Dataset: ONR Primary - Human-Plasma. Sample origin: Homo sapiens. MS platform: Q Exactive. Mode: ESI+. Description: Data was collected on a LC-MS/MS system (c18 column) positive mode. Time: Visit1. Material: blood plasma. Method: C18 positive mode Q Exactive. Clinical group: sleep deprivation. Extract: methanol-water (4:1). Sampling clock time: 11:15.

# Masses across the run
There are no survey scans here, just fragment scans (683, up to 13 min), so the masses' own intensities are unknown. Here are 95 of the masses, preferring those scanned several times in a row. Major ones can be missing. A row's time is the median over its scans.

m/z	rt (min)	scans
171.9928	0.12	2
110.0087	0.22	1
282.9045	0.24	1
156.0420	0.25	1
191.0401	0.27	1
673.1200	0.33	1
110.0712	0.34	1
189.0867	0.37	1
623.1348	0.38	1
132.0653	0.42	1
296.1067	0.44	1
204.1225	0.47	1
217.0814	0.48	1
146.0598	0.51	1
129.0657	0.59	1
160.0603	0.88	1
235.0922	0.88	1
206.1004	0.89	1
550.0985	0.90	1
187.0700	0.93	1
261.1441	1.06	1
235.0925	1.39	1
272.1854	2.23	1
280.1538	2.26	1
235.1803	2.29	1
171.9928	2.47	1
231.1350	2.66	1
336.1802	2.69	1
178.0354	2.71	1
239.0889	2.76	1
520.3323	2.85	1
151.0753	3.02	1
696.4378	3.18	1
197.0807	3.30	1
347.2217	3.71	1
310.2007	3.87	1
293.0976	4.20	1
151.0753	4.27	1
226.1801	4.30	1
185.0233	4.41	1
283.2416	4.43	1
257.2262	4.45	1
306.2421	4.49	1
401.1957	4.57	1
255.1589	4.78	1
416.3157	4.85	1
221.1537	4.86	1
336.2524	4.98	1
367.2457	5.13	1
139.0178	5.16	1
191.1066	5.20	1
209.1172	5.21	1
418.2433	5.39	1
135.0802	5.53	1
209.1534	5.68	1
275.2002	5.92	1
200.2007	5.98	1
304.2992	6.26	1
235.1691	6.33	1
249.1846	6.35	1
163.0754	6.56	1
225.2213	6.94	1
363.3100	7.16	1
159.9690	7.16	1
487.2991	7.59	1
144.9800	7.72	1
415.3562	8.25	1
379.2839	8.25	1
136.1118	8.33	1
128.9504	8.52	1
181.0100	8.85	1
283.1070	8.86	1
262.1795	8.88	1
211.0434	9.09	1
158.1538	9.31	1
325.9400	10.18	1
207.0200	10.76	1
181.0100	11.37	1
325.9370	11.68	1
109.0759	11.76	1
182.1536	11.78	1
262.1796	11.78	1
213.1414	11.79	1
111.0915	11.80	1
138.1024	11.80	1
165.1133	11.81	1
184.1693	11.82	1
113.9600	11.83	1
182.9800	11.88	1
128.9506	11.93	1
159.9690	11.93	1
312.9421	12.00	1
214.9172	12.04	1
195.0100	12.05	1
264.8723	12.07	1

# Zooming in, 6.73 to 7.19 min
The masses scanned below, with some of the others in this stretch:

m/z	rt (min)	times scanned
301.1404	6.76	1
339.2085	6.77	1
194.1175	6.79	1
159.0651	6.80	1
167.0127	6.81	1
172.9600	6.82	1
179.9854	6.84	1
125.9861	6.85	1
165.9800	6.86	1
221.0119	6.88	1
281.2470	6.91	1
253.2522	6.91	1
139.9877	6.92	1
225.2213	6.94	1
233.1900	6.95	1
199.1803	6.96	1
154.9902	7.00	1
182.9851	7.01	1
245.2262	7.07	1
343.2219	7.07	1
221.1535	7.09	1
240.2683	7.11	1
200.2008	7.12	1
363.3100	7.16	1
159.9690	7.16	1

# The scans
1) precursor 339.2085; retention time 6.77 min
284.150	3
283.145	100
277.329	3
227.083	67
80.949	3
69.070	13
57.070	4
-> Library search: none. Ranked ion formulas (unconfirmed): C20H32ClO2+ 0.11. Neutral losses: C4H8 to 283.145. Fragments with one fitting formula: 69.070 C5H9+.

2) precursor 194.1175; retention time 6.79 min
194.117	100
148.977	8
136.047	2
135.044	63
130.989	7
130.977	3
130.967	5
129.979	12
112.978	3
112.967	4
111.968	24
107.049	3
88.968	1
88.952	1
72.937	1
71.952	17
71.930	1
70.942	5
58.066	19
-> [M]+ of C11H16NO2; best candidate, uncertain: (4-carboxyphenyl)methyl-trimethylazanium, C[N+](C)(C)Cc1ccc(C(=O)O)cc1.
Peak formulas, by exact mass:
  58.066 = C3H8N+
  107.049 = C7H7O+ loss of C4H9NO
  135.044 = C8H7O2+ loss of C3H9N
  194.117 = precursor
Ranked candidates for C11H16NO2 [M]+:
  (4-carboxyphenyl)methyl-trimethylazanium, C[N+](C)(C)Cc1ccc(C(=O)O)cc1, p=53%
  something else, p=47%

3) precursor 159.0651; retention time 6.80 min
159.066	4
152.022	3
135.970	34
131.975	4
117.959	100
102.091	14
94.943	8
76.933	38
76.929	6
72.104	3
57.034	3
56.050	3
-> Reads as inorganic or metal-containing ion.

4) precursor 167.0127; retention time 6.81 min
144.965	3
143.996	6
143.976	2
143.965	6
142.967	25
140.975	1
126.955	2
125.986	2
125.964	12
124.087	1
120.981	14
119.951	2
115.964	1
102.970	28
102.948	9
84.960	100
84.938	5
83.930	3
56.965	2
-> Reads as inorganic or metal-containing ion.

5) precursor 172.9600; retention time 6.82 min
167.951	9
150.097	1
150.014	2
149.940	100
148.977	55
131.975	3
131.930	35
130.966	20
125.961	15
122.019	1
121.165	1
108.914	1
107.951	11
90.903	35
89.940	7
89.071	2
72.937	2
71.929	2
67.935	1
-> Reads as inorganic or metal-containing ion.

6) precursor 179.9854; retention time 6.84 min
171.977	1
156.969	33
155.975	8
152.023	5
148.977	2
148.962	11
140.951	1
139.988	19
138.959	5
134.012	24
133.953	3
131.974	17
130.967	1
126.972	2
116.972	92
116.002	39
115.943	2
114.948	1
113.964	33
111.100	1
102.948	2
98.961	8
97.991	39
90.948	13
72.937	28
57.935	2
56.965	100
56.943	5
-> Reads as inorganic or metal-containing ion.

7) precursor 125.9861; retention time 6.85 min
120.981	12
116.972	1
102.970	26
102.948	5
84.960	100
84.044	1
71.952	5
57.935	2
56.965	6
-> Reads as inorganic or metal-containing ion.

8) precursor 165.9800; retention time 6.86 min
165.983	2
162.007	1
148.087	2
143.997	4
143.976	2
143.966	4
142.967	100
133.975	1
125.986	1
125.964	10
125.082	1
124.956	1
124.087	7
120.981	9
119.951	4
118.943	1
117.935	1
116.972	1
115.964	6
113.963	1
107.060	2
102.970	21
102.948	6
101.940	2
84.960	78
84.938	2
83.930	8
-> Reads as inorganic or metal-containing ion.

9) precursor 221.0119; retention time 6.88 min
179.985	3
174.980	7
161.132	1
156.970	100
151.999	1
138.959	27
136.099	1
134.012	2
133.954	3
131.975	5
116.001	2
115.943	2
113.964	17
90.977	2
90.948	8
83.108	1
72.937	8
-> Reads as inorganic or metal-containing ion.

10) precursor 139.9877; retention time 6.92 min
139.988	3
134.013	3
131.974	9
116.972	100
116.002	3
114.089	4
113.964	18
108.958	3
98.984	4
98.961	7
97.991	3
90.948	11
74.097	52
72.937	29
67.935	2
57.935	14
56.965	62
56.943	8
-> Reads as inorganic or metal-containing ion.

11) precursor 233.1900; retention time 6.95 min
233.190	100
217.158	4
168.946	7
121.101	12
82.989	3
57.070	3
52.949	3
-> Tentative composition C16H25O+.
Peak formulas, by exact mass:
  57.070 = C4H9+
  121.101 = C9H13+
  217.158 = C15H21O+ loss of CH4
  233.190 = precursor
Ranked candidates for C16H24O [M+H]+:
  CC(C=O)=CCCCC1(C)C2CC3C(C2)C31C (in silico), p=4%
  CC(C)=CC(C)C12C=C(C)C(=O)C(C)(CC1)C2, p=4%
  9-ethoxy-9-ethyltetracyclo[6.2.1.13,6.02,7]dodec-4-ene, CCOC1(CC)CC2CC1C1C3C=CC(C3)C21, p=4%
  9-ethoxy-10-ethyltetracyclo[6.2.1.13,6.02,7]dodec-4-ene, CCOC1C(CC)C2CC1C1C3C=CC(C3)C21, p=4%
  something else, p=84%

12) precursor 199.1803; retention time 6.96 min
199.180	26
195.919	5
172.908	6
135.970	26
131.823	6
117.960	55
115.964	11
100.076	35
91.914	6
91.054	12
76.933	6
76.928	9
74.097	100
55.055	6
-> Ion C11H23N2O+, likely [M+H]+ of C11H22N2O; structure open.
Peak formulas, by exact mass:
  55.055 = C4H7+
  74.097 = C4H12N+
  91.054 = C7H7+
  100.076 = C5H10NO+ loss of C6H13N
  199.180 = precursor
Ranked candidates for C11H22N2O [M+H]+:
  3-cyclohexyl-1,1-diethylurea, CCN(CC)C(=O)NC1CCCCC1, p=49%
  something else, p=51%

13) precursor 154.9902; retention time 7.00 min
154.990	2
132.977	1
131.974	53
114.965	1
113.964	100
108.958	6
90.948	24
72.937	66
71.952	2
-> Reads as inorganic or metal-containing ion.

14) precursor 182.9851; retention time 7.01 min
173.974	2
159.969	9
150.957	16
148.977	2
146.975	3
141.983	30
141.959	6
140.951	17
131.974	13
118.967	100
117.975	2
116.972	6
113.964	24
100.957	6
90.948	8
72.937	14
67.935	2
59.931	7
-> Reads as inorganic or metal-containing ion.

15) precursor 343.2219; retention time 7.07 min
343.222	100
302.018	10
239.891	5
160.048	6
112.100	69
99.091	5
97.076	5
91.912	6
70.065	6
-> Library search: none. Ranked ion formulas (unconfirmed): C17H31N2O5+ 0.42. Fragments with one fitting formula: 99.091 C5H11N2+, 97.076 C5H9N2+, 70.065 C4H8N+.

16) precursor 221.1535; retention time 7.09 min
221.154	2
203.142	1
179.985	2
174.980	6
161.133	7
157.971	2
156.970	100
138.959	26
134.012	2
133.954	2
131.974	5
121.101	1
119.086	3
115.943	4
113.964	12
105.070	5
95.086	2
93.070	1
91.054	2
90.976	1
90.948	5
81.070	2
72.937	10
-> Ion formula C14H21O2+; adduct and structure open. A better scan would help confirm this. Much of the strong signal is not assigned to this ion.

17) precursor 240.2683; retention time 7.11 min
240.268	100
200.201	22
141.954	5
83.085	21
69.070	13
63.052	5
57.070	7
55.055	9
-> Ion formula C16H34N+; adduct and structure open.
Peak formulas, by exact mass:
  55.055 = C4H7+
  57.070 = C4H9+
  69.070 = C5H9+
  83.085 = C6H11+
  240.268 = precursor

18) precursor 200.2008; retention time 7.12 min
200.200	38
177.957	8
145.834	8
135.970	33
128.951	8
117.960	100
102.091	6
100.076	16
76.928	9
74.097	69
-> Ion C12H26NO+, likely [M+H]+ of C12H25NO; structure open.

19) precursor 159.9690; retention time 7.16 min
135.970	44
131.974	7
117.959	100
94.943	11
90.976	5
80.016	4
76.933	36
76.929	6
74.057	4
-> Reads as inorganic or metal-containing ion.

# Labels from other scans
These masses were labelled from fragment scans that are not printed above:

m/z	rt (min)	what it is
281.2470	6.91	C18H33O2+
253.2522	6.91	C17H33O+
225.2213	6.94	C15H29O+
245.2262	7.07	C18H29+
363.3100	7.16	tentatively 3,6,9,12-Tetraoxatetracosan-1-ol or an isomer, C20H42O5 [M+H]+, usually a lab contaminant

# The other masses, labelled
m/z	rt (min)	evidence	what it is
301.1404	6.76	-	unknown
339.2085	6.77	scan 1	unknown
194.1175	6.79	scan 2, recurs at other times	tentatively (4-carboxyphenyl)methyl-trimethylazanium, C11H16NO2 [M]+, usually a lab contaminant (perhaps background, or a peak's tail)
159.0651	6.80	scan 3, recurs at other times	probably an inorganic or metal-containing ion (perhaps background, or a peak's tail)
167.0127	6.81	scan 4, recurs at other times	probably an inorganic or metal-containing ion (perhaps background, or a peak's tail)
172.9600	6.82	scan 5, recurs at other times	probably an inorganic or metal-containing ion (perhaps background, or a peak's tail)
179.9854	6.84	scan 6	probably an inorganic or metal-containing ion
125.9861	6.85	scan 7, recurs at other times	probably an inorganic or metal-containing ion (perhaps background, or a peak's tail)
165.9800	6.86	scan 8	probably an inorganic or metal-containing ion
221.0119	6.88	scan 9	probably an inorganic or metal-containing ion
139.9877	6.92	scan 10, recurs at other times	probably an inorganic or metal-containing ion (perhaps background, or a peak's tail)
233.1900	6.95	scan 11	tentatively C16H25O+
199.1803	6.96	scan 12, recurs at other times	probably C11H22N2O [M+H]+ (perhaps background, or a peak's tail)
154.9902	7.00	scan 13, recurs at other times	probably an inorganic or metal-containing ion (perhaps background, or a peak's tail)
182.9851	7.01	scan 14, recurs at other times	probably an inorganic or metal-containing ion (perhaps background, or a peak's tail)
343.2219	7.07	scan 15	unknown
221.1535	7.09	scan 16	probably C14H21O2+ (the spectrum may be mixed)
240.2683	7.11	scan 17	C16H34N+
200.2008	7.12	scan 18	probably C12H25NO [M+H]+
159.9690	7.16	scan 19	probably an inorganic or metal-containing ion